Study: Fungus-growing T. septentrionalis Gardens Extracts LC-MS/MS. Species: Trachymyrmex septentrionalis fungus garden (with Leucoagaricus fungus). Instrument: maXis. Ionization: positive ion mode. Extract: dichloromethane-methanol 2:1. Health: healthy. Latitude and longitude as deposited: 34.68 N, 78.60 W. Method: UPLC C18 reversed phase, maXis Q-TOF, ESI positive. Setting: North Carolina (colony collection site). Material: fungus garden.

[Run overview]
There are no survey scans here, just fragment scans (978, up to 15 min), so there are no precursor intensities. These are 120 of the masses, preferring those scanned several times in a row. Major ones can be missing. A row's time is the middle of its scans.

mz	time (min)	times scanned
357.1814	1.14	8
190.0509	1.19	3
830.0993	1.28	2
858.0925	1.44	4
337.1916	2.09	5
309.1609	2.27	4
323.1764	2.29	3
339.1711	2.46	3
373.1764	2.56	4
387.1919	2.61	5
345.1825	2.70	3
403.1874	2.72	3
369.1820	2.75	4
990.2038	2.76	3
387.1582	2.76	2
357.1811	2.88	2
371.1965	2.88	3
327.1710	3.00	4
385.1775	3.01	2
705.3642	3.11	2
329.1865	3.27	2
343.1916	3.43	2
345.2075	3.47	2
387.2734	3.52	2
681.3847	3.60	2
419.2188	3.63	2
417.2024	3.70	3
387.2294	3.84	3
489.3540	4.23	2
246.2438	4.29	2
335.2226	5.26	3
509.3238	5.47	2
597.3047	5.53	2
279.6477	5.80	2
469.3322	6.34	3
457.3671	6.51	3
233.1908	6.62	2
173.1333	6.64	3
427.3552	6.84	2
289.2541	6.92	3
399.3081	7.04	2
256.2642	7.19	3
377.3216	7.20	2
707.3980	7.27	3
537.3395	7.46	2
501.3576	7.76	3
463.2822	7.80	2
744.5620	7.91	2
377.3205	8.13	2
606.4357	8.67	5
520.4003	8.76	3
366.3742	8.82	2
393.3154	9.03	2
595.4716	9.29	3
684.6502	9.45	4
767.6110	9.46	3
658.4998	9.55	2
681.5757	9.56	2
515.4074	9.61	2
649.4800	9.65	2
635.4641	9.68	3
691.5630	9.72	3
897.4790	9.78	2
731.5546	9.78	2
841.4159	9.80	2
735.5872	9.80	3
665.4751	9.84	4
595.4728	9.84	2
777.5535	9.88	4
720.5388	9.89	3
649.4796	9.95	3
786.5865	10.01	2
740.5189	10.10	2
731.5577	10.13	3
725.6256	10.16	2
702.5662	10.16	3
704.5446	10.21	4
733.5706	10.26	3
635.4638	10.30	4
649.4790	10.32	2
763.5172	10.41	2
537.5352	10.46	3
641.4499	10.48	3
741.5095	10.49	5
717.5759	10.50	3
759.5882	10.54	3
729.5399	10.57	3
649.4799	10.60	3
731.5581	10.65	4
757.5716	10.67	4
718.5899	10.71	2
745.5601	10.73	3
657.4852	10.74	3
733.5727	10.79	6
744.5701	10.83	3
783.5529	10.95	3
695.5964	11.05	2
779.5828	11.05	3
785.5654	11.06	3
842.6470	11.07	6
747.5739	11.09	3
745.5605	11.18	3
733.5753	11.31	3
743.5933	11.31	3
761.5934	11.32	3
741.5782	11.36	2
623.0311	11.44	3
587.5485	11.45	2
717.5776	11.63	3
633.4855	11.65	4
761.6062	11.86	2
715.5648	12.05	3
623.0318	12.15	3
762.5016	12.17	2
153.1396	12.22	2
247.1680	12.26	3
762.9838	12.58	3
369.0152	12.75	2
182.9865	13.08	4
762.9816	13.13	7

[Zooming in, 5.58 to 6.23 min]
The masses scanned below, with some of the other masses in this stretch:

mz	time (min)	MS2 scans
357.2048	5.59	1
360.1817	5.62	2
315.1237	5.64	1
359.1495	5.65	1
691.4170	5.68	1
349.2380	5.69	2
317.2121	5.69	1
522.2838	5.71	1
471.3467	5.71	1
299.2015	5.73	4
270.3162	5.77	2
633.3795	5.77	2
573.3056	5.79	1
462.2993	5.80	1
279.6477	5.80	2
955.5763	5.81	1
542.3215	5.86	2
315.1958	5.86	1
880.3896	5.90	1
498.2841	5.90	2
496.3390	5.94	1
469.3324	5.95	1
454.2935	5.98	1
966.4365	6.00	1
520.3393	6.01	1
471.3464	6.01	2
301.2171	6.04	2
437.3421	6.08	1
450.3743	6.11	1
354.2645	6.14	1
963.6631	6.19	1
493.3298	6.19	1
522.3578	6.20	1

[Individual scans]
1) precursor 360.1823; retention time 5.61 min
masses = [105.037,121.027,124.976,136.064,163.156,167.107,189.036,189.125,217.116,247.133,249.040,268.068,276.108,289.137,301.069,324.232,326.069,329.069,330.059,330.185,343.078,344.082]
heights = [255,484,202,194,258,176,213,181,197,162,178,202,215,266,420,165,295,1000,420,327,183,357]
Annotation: Best ion formula, uncertain: C20H26NO5+. A better scan would help confirm this. Some main peaks are unassigned, so the spectrum may be mixed.

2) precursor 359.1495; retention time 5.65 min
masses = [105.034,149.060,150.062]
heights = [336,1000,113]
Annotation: Best ion formula, uncertain: C20H23O6+. This ion alone may not settle the call. (p = 0.75).
Peak assignments: 105.034: C7H5O+; 149.060: C9H9O2+

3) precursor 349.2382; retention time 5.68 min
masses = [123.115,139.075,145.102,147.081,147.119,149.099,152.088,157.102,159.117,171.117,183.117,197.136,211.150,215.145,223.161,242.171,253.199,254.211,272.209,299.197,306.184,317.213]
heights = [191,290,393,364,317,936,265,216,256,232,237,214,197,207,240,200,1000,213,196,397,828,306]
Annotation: Best ion formula, uncertain: C21H33O4+. Some main peaks are unassigned, so the spectrum may be mixed.

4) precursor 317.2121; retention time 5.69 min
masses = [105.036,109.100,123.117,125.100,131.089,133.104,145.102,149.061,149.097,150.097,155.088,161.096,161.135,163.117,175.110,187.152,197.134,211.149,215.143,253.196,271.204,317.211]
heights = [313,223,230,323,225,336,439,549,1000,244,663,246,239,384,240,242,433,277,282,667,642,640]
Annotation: Likely formula C20H28O3 ([M+H]+, ion C20H29O3+).

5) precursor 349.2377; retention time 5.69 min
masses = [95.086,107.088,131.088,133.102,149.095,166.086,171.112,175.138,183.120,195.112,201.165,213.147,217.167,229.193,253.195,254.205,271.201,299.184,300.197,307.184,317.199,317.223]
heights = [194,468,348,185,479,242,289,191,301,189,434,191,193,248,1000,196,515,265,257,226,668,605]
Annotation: Best ion formula, uncertain: C21H33O4+. Some main peaks are unassigned, so the spectrum may be mixed.

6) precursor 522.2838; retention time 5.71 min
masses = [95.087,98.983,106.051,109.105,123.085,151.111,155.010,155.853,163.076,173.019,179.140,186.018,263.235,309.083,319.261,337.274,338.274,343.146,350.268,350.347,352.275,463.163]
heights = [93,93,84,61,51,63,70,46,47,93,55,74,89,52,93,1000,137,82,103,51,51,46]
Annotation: Probably LPS 18:2, C24H44NO9P, as [M+H]+. (p = 0.75).
Peak assignments: 95.087: C7H11+; 106.051: C3H8NO3+; 151.111: C10H15O+; 155.010: C3H8O5P+; 163.076: C10H11O2+; 263.235: C18H31O+; 319.261: C21H35O2+; 337.274: C21H37O3+; 350.268: C21H36NO3+

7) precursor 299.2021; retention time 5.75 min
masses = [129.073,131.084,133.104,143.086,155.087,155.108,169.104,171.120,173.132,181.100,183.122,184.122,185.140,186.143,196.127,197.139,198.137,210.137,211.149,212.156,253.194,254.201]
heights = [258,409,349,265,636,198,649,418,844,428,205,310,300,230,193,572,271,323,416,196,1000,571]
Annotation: Best ion formula, uncertain: C20H27O2+. Some main peaks are unassigned, so the spectrum may be mixed.

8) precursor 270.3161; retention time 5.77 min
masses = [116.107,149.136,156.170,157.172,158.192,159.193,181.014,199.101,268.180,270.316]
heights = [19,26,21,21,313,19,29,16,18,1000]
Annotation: Ion formula C18H40N+; adduct and structure open. A better scan would help confirm this.

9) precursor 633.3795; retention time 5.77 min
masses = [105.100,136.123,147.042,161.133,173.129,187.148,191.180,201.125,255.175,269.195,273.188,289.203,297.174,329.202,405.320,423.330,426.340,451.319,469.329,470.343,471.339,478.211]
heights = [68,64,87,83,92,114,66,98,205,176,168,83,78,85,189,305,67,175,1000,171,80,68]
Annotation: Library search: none. No confident formula. Small ions: 161.133 C12H17+.

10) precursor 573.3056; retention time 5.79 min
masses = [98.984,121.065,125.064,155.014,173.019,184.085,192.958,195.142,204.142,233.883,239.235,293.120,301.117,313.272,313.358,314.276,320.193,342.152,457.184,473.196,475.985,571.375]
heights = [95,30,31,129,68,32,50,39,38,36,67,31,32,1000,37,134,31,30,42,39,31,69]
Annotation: A weak lead: LPI 16:0, C25H49O12P, [M+H]+. (p = 0.58).
Peak assignments: 98.984: H4O4P+; 313.272: C19H37O3+; 457.184: C18H34O11P+

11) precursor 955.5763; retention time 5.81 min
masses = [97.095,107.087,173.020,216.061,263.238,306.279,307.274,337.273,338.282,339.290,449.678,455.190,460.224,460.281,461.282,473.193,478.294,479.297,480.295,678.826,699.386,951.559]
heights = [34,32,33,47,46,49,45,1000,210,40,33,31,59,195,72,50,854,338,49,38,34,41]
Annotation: Best ion formula, uncertain: C46H89N2O14P2+. (p = 0.82).
Peak assignments: 263.238: C18H31O+; 306.279: C20H36NO+; 307.274: C19H35N2O+; 337.273: C21H37O3+; 460.281: C23H43NO6P+

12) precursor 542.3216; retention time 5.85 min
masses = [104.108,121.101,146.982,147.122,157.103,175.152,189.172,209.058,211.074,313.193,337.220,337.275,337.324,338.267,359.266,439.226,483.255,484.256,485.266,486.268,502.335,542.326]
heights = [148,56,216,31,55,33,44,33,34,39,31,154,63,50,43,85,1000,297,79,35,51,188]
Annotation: A weak lead: LPC 20:5, C28H48NO7P, [M+H]+. (p = 0.58).
Peak assignments: 104.108: C5H14NO+; 121.101: C9H13+; 337.275: C21H37O3+; 338.267: C20H36NO3+; 439.226: C23H36O6P+; 483.255: C25H40O7P+ (loss of C3H9N); 485.266: C25H42O7P+ (loss of C3H7N); 542.326: C28H49NO7P+ (precursor)

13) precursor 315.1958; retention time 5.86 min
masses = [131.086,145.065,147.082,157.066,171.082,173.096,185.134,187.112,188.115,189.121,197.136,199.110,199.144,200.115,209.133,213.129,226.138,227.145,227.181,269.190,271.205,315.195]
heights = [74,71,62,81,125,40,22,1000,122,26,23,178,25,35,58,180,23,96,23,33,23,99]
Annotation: [M+H]+, C20H26O3, C1(C)(C(=O)O)CCCC2(C)c3ccc(C(C)C)cc3C(=O)CC12, 1,4a-dimethyl-9-oxo-7-propan-2-yl-3,4,10,10a-tetrahydro-2H-phenanthrene-1-carboxylic acid [level 2] A positional isomer or stereoisomer could give the same spectrum.
Peak assignments: 131.086: C10H11+; 145.065: C10H9O+; 147.082: C10H11O+; 157.066: C11H9O+; 173.096: C12H13O+; 187.112: C13H15O+; 209.133: C16H17+; 213.129: C15H17O+; 227.145: C16H19O+ (loss of C4H8O2); 227.181: C17H23+ (loss of C3H4O3); 269.190: C19H25O+ (loss of CH2O2); 271.205: C19H27O+ (loss of CO2); 315.195: C20H27O3+ (precursor)

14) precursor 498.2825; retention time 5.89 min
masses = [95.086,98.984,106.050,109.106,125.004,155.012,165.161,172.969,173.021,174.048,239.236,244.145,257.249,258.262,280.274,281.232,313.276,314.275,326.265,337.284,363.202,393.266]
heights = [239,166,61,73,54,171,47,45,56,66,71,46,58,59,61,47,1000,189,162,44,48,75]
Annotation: Ion formula C22H45NO9P+; adduct and structure open. (p = 0.97).
Peak assignments: 95.086: C7H11+; 98.984: H4O4P+; 106.050: C3H8NO3+; 173.021: C3H10O6P+; 239.236: C16H31O+; 257.249: C16H33O2+; 313.276: C19H37O3+

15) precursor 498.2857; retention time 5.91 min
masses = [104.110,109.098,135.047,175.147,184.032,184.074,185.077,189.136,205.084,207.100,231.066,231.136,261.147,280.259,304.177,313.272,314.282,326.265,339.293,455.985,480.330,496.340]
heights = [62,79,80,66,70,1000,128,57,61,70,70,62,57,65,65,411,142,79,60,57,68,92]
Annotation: A weak lead: LPS 16:0, C22H44NO9P, [M+H]+. A better scan would help confirm this. (p = 0.66).
Peak assignments: 175.147: C13H19+; 184.074: C5H15NO4P+; 207.100: C12H15O3+; 231.066: C13H11O4+; 261.147: C16H21O3+; 304.177: C14H26NO6+; 313.272: C19H37O3+

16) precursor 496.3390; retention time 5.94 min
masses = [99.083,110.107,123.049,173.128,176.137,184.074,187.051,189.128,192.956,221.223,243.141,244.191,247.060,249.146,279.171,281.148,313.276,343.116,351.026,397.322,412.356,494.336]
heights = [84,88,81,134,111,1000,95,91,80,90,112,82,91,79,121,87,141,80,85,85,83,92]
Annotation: Best ion formula, uncertain: C24H51NO7P+. (p = 0.86).
Peak assignments: 184.074: C5H15NO4P+; 187.051: C8H12O3P+; 189.128: C13H17O+; 244.191: C13H26NO3+; 279.171: C13H28O4P+

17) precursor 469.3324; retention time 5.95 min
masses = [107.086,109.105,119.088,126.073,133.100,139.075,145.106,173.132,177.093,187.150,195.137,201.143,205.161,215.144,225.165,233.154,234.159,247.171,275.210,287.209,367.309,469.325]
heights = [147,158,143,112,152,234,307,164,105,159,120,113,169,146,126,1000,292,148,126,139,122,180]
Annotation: Best ion formula, uncertain: C30H45O4+. (p = 0.81).
Peak assignments: 107.086: C8H11+; 133.100: C10H13+; 139.075: C8H11O2+; 173.132: C13H17+; 187.150: C14H19+; 195.137: C12H19O2+; 215.144: C15H19O+; 225.165: C17H21+; 233.154: C15H21O2+; 247.171: C16H23O2+

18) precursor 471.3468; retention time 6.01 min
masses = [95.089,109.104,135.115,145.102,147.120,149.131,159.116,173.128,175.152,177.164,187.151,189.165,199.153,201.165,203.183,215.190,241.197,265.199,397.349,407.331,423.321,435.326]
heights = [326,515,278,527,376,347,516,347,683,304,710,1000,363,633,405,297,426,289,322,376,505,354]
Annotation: Ion formula C30H47O4+; adduct and structure open. Some main peaks are unassigned, so the spectrum may be mixed.

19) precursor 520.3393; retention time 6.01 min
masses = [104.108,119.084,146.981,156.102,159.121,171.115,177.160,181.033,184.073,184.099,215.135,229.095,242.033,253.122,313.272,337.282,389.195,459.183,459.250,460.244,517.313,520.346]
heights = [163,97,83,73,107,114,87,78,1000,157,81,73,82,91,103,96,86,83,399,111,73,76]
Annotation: A weak lead: LPC 18:2, C26H50NO7P, [M+H]+. (p = 0.58).
Peak assignments: 104.108: C5H14NO+; 156.102: C8H14NO2+; 184.073: C5H15NO4P+; 313.272: C19H37O3+; 520.346: C26H51NO7P+ (precursor)

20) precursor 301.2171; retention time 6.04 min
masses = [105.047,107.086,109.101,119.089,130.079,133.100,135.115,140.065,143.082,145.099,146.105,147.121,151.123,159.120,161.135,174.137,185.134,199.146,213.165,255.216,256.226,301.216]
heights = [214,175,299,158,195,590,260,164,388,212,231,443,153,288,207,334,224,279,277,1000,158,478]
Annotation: Best ion formula, uncertain: C20H29O2+. Some main peaks are unassigned, so the spectrum may be mixed.

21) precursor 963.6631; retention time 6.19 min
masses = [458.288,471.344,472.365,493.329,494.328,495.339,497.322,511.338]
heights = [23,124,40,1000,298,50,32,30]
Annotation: Ion formula C60H92NaO8+; adduct and structure open. (p = 0.98).
Peak assignments: 494.328: C28H46O7+•

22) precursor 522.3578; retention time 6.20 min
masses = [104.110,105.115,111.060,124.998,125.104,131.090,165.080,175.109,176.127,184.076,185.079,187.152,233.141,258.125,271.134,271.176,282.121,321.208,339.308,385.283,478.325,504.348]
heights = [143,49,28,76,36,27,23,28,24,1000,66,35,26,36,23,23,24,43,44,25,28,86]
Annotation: Ion formula C26H53NO7P+; adduct and structure open. (p = 1.00). Class: Glycerophospholipids.
Peak assignments: 184.076: C12H10NO+; 504.348: C26H51NO6P+ (loss of H2O)

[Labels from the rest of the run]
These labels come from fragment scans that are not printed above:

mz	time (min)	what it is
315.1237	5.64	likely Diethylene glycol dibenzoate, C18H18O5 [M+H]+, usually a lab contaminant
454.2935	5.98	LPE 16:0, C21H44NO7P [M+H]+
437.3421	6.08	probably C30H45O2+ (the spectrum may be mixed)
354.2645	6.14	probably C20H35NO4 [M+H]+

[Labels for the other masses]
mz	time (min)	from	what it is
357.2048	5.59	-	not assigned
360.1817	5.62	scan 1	tentatively C20H26NO5+ (the spectrum may be mixed)
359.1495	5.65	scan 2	tentatively C20H23O6+
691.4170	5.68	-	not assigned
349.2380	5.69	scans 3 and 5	tentatively C21H33O4+ (the spectrum may be mixed)
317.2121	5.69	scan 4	probably C20H28O3 [M+H]+
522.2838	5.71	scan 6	likely LPS 18:2, C24H44NO9P [M+H]+
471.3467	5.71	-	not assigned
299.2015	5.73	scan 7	tentatively C20H27O2+ (the spectrum may be mixed)
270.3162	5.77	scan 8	probably C18H40N+
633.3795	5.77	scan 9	not assigned
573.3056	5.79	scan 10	tentatively LPI 16:0, C25H49O12P [M+H]+
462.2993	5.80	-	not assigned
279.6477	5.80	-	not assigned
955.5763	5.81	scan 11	tentatively C46H89N2O14P2+
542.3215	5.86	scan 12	tentatively LPC 20:5, C28H48NO7P [M+H]+
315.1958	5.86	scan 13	putatively 1,4a-dimethyl-9-oxo-7-propan-2-yl-3,4,10,10a-tetrahydro-2H-phenanthrene-1-carboxylic acid, C20H26O3 [M+H]+
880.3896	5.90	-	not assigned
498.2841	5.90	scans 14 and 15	tentatively LPS 16:0, C22H44NO9P [M+H]+
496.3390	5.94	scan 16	tentatively C24H51NO7P+
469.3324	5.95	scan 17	tentatively C30H45O4+
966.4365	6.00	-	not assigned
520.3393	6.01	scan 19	tentatively LPC 18:2, C26H50NO7P [M+H]+
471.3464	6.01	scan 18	probably C30H47O4+ (the spectrum may be mixed)
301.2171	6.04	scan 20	tentatively C20H29O2+ (the spectrum may be mixed)
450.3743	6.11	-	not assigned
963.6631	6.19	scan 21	C60H92NaO8+
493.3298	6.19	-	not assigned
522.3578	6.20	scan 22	C26H53NO7P+